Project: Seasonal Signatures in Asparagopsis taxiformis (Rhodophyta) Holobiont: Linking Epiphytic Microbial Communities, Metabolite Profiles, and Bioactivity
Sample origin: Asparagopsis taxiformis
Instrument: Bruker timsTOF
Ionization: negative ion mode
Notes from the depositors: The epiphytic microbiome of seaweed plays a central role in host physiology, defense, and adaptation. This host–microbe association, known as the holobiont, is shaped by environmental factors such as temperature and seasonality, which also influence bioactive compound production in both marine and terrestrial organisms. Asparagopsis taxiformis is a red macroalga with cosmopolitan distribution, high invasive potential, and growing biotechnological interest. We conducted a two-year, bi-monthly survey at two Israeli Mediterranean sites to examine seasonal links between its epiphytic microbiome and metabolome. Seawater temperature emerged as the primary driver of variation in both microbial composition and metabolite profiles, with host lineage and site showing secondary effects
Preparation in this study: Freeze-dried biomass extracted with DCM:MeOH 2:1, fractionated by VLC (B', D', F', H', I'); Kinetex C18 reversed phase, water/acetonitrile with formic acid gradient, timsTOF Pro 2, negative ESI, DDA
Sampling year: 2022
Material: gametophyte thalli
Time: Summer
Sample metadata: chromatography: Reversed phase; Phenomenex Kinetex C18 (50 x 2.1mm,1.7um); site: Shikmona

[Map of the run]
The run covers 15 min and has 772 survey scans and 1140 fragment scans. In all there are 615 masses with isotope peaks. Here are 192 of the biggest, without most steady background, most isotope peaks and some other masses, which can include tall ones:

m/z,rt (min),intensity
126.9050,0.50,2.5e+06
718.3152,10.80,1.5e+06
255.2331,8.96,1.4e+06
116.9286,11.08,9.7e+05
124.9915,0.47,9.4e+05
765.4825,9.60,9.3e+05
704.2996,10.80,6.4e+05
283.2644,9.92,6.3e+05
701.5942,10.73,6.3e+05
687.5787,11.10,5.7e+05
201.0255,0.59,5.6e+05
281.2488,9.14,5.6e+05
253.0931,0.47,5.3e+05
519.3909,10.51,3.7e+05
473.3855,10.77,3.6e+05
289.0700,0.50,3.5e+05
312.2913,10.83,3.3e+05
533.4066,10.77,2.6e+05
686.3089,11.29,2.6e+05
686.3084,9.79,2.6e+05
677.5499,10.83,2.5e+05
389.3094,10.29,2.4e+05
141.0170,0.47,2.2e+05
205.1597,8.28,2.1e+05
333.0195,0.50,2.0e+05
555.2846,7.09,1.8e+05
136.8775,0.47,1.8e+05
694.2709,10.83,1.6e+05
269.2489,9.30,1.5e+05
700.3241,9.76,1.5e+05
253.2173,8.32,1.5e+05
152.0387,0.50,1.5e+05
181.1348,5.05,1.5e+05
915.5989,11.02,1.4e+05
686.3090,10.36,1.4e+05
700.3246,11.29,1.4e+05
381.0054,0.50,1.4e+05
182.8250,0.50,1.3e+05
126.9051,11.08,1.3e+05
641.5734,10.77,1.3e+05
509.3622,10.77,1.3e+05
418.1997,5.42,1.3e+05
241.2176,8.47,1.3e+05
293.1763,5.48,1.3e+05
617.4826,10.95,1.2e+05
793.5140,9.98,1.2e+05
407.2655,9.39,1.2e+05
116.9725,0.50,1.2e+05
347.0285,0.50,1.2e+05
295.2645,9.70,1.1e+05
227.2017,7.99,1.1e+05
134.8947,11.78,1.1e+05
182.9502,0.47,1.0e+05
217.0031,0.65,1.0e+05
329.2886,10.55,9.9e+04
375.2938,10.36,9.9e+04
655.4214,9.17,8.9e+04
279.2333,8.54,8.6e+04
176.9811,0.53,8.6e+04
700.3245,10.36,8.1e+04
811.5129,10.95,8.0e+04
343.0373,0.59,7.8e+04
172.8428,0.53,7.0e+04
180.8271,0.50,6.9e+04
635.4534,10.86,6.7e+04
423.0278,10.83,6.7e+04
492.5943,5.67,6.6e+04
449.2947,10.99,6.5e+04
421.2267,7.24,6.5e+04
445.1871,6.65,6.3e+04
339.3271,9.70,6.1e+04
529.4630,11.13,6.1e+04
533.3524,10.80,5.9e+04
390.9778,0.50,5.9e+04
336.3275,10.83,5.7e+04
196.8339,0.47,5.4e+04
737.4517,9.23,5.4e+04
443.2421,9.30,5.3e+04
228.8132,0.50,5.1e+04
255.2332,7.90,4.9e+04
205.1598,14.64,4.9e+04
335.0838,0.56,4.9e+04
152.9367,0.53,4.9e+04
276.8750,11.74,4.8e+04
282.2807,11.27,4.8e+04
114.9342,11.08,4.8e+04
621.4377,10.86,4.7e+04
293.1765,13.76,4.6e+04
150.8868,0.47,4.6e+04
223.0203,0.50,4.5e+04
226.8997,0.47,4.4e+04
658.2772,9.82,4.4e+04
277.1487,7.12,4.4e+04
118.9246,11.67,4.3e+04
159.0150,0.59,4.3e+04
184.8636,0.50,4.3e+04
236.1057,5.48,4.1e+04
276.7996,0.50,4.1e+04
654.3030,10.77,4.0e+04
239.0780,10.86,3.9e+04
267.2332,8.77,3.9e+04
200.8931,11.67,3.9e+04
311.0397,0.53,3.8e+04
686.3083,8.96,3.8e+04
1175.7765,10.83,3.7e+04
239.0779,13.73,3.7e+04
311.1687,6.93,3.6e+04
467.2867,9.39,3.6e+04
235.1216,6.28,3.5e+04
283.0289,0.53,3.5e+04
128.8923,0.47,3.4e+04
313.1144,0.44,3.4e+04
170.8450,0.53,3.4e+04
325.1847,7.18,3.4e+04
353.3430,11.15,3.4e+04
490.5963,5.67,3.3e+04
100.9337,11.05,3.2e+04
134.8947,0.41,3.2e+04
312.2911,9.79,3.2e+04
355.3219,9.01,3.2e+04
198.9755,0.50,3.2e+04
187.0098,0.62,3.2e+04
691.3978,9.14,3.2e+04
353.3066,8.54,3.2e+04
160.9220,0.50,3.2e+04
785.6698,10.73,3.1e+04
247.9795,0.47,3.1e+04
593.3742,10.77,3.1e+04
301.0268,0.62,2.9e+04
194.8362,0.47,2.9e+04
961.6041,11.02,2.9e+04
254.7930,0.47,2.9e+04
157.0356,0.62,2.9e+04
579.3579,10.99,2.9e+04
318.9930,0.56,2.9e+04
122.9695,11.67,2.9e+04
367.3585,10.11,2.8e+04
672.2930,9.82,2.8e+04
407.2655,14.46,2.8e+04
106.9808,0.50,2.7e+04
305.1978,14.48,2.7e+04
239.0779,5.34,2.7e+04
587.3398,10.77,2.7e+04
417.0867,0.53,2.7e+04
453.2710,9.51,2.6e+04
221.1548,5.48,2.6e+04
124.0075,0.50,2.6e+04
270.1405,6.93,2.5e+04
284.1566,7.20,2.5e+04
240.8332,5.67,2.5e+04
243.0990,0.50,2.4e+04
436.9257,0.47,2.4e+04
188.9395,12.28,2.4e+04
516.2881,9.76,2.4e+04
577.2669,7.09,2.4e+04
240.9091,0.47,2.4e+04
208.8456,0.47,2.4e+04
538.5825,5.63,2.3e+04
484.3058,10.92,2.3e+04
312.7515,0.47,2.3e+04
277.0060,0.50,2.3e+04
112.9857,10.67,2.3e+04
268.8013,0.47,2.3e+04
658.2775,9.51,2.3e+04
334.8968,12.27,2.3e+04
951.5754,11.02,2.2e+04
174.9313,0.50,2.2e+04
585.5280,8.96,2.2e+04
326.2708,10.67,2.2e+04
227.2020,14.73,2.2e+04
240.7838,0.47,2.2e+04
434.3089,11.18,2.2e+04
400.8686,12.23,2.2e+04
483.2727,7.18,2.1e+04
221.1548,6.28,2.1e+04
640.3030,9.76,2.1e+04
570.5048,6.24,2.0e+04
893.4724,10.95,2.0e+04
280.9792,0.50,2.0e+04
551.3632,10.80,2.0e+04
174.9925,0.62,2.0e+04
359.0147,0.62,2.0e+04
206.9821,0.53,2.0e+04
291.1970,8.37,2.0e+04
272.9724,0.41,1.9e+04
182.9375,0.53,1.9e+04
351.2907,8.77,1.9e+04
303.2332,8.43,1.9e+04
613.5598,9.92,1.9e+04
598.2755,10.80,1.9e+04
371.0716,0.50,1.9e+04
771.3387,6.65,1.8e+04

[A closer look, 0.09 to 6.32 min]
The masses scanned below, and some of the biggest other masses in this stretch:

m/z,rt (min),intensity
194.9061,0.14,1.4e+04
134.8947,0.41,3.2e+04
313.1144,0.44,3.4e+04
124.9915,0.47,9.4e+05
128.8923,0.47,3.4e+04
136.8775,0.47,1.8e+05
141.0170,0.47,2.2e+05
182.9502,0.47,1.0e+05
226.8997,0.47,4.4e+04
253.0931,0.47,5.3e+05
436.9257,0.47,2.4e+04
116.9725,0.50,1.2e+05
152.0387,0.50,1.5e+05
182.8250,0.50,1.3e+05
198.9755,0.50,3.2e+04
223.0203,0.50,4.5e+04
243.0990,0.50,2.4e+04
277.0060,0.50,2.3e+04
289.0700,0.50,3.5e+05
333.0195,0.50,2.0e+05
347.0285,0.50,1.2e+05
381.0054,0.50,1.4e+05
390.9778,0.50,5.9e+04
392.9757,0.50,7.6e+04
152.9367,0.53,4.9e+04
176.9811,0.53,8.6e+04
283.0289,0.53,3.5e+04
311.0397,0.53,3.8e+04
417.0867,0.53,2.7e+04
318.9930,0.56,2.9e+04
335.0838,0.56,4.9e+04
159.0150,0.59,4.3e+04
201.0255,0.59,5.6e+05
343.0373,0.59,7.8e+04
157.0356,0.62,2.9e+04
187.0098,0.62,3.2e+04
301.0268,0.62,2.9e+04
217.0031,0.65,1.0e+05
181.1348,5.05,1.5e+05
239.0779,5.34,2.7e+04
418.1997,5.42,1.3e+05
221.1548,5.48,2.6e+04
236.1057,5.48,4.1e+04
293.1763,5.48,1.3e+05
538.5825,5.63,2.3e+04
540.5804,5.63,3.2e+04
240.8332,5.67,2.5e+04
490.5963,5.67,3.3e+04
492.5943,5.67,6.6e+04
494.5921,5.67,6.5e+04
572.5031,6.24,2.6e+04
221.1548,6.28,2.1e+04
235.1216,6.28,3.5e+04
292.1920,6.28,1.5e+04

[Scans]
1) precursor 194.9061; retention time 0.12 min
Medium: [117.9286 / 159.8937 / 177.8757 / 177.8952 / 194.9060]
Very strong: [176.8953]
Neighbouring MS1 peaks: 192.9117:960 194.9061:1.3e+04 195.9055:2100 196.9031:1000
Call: Reads as inorganic or metal-containing ion.

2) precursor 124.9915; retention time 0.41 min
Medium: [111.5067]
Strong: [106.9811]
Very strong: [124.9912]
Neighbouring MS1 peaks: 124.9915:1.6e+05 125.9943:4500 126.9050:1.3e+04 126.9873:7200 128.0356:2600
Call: [M-H]- of C2H6O4S; best candidate, uncertain: Isethionic acid, O=S(=O)(O)CCO. A better scan would help confirm this.
Peaks:
124.9912 = precursor
106.9811 = C2H3O3S-
Candidates for C2H6O4S [M-H]-, with the chance of each:
Isethionic acid, O=S(=O)(O)CCO 0.68
not listed 0.32

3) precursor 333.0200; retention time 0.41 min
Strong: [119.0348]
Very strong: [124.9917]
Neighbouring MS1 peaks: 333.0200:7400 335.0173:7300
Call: Best ion formula, uncertain: C9H18BrO8-. A better scan would help confirm this. Some main peaks are unassigned, so the spectrum may be mixed.

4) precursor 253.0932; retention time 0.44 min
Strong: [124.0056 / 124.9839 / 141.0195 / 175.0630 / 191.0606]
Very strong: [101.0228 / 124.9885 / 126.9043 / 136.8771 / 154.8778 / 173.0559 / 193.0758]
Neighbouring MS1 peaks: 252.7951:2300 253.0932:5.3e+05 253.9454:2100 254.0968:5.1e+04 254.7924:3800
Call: Best ion formula, uncertain: C9H17O8-. Some main peaks are unassigned, so the spectrum may be mixed.

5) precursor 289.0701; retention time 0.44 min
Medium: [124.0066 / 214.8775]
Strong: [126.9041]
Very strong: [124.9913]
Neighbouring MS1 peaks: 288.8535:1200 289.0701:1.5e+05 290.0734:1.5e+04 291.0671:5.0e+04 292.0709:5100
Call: Best ion formula, uncertain: C9H18ClO8-. This ion alone may not settle the call. Some main peaks are unassigned, so the spectrum may be mixed.

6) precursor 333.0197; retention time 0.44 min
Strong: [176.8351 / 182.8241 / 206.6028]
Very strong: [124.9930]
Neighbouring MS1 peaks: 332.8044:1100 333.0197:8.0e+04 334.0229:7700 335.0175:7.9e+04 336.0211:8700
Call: Best ion formula, uncertain: C9H18BrO8-. A better scan would help confirm this. Some main peaks are unassigned, so the spectrum may be mixed.

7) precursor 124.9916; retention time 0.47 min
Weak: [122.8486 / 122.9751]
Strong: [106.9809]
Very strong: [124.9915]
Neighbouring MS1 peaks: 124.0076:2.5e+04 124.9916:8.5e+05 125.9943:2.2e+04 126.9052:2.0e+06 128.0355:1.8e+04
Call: Ion C2H5O4S-, likely [M-H]- of C2H6O4S; structure open.
Peaks:
124.9915 = precursor
106.9809 = C2H3O3S-
Candidates for C2H6O4S [M-H]-, with the chance of each:
Isethionic acid, O=S(=O)(O)CCO 0.50
1-hydroxyethane-1-sulfonic acid, CC(O)S(=O)(=O)O 0.05
not listed 0.45

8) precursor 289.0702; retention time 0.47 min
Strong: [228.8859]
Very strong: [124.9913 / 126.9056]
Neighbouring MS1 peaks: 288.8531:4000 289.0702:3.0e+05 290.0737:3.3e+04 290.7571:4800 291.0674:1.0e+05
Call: Best ion formula, uncertain: C9H18ClO8-. This ion alone may not settle the call. Some main peaks are unassigned, so the spectrum may be mixed.

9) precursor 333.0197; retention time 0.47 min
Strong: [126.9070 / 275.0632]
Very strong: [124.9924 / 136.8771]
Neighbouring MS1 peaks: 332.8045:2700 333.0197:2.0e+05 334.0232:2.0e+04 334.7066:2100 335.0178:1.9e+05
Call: Best ion formula, uncertain: C9H18BrO8-. A better scan would help confirm this. Some main peaks are unassigned, so the spectrum may be mixed.

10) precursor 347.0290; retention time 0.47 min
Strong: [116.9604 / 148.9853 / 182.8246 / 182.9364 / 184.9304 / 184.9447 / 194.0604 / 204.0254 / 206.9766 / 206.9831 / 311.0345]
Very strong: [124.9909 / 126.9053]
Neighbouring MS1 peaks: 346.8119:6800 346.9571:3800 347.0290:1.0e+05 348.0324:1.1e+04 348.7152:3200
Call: Reads as inorganic or metal-containing ion. A better scan would help confirm this.

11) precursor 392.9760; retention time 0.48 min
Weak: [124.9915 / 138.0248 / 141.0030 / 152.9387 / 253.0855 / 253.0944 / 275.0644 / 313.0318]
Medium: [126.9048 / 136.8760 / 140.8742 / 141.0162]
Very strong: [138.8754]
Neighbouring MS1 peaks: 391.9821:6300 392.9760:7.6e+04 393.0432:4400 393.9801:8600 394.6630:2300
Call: Reads as inorganic or metal-containing ion.

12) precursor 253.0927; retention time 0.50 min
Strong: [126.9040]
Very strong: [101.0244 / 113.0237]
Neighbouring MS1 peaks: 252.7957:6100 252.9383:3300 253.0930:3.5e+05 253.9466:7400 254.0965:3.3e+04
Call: Composition C9H17O8-; not identified further.
Peaks:
113.0237 = C5H5O3-
101.0244 = C4H5O3-

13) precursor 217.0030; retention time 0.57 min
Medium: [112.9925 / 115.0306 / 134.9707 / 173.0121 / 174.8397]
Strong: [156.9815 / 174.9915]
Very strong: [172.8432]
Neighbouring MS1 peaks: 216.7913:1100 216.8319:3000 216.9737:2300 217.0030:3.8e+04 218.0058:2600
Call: Reads as inorganic or metal-containing ion. A better scan would help confirm this.

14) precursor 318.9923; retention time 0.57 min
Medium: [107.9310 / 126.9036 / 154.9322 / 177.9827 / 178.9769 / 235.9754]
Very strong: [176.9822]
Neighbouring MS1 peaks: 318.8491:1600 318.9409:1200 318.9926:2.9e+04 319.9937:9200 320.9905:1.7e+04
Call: Reads as inorganic or metal-containing ion.

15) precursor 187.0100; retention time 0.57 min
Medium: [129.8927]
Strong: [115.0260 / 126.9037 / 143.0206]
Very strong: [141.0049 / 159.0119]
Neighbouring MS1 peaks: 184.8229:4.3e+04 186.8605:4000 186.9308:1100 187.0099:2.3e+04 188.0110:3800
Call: Losses from the precursor: CO2 to 143.0206, CH2O2 to 141.0049.

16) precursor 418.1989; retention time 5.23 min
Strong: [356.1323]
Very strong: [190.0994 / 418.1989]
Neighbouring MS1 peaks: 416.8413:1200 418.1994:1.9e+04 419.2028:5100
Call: Best ion formula, uncertain: C22H24N7O2-. A better scan would help confirm this.
Peaks:
418.1989 = precursor
190.0994 = C10H12N3O-
Candidates for C22H25N7O2 [M-H]-, with the chance of each:
Cc1n[nH]c(C)c1Cc1c(C(=O)N2CCC(c3ccnc4ccnn34)CC2)noc1C 0.10
not listed 0.90

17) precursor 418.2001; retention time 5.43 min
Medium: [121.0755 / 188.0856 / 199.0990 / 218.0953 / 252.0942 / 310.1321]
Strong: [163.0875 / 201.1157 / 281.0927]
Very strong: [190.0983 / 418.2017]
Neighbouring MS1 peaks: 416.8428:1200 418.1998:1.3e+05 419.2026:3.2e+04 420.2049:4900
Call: Best ion formula, uncertain: C22H24N7O2-.
Peaks:
418.2017 = precursor
310.1321 = C16H16N5O2-
281.0927 = C14H11N5O2-•
199.0990 = C11H11N4-
190.0983 = C10H12N3O-
163.0875 = C9H11N2O-

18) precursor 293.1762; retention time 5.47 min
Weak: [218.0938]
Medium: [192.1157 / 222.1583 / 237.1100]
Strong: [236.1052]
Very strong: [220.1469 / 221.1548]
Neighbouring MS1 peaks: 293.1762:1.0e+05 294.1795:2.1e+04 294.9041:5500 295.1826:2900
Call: [M-H]- of C17H26O4; a weak lead is CC(C)(C)C1=CC(O)(CCC(=O)O)C=C(C(C)(C)C)C1=O or something close to it.
Peaks:
236.1052 = C13H16O4-•
221.1548 = C14H21O2-
220.1469 = C14H20O2-•
Candidates for C17H26O4 [M-H]-, with the chance of each:
CC(C)(C)C1=CC(O)(CCC(=O)O)C=C(C(C)(C)C)C1=O 0.44
2-(3,5-ditert-butyl-4-hydroxyphenoxy)propanoic acid, CC(Oc1cc(C(C)(C)C)c(O)c(C(C)(C)C)c1)C(=O)O 0.10
not listed 0.46

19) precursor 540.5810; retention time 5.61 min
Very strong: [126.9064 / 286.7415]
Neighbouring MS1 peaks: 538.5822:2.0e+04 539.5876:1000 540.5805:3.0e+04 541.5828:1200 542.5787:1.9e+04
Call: Reads as inorganic or metal-containing ion. A better scan would help confirm this.

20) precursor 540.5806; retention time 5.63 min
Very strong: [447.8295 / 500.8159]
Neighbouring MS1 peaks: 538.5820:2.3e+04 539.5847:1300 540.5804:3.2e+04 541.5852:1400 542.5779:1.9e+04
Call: Reads as inorganic or metal-containing ion. A better scan would help confirm this.

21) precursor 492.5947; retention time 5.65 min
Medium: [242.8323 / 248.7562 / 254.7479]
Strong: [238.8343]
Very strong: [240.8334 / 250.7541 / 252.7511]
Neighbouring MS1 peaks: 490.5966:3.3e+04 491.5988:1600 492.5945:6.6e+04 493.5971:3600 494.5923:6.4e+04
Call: Reads as inorganic or metal-containing ion.

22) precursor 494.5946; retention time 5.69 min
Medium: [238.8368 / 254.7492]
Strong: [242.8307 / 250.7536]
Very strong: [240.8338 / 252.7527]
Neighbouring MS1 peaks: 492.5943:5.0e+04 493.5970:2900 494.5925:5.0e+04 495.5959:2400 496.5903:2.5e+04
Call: Reads as inorganic or metal-containing ion.

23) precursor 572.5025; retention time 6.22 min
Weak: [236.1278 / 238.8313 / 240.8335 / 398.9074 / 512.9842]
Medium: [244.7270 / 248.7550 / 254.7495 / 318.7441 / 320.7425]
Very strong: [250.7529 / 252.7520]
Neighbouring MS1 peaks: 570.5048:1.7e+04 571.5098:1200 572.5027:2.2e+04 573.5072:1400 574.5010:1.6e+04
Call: Reads as inorganic or metal-containing ion.

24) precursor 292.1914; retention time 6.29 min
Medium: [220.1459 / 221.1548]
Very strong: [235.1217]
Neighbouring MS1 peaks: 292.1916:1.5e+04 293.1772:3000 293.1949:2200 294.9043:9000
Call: Ion C17H26NO3-, likely [M-H]- of C17H27NO3; structure open.
Peaks:
235.1217 = C13H17NO3-•
221.1548 = C14H21O2-

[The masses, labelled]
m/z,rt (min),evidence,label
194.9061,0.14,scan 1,probably an inorganic or metal-containing ion
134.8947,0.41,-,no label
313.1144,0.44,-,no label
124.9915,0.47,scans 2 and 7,"tentatively Isethionic acid, C2H6O4S [M-H]-"
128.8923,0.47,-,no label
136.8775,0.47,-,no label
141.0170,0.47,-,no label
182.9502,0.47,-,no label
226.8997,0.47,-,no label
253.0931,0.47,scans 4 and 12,tentatively C9H17O8- (the spectrum may be mixed)
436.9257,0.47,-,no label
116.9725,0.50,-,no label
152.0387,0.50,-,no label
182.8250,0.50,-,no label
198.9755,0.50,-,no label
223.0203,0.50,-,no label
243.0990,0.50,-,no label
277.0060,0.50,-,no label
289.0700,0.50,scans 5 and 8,tentatively C9H18ClO8- (the spectrum may be mixed)
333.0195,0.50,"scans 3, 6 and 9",tentatively C9H18BrO8- (the spectrum may be mixed)
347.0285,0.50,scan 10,probably an inorganic or metal-containing ion
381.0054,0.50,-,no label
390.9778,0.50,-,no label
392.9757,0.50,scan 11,probably an inorganic or metal-containing ion
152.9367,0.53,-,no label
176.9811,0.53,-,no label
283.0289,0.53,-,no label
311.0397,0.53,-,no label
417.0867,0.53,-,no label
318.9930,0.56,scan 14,probably an inorganic or metal-containing ion
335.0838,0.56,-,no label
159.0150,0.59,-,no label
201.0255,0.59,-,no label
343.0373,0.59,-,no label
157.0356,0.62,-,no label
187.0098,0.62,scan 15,no label
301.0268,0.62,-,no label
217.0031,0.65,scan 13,probably an inorganic or metal-containing ion
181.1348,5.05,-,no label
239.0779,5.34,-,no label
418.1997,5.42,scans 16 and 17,tentatively C22H24N7O2-
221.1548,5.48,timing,"probably an in-source fragment of the molecule that gives 293.1763 (tentatively CC(C)(C)C1=CC(O)(CCC(=O)O)C=C(C(C)(C)C)C1=O or an isomer), usually a lab contaminant"
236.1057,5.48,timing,"probably an in-source fragment of the molecule that gives 293.1763 (tentatively CC(C)(C)C1=CC(O)(CCC(=O)O)C=C(C(C)(C)C)C1=O or an isomer), usually a lab contaminant"
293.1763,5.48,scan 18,"tentatively CC(C)(C)C1=CC(O)(CCC(=O)O)C=C(C(C)(C)C)C1=O or an isomer, C17H26O4 [M-H]-, usually a lab contaminant"
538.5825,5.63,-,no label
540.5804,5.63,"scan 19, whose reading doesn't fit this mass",no label
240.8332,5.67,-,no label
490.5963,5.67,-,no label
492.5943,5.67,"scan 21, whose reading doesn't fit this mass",no label
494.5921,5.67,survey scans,probably an isotope peak of 492.5943
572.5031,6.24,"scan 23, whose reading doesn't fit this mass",no label
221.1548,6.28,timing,probably an in-source fragment of the molecule that gives 292.1920 (C17H27NO3)
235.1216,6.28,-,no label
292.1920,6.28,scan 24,probably C17H27NO3 [M-H]-

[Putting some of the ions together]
- At 5.48 min, 3 masses probably come from one molecule, tentatively CC(C)(C)C1=CC(O)(CCC(=O)O)C=C(C(C)(C)C)C1=O or an isomer (C17H26O4), usually a lab contaminant: 293.1763 [M-H]-, 221.1548 fragment and 236.1057 fragment.
- At 6.28 min, 2 masses probably come from one molecule, C17H27NO3: 292.1920 [M-H]- and 221.1548 fragment.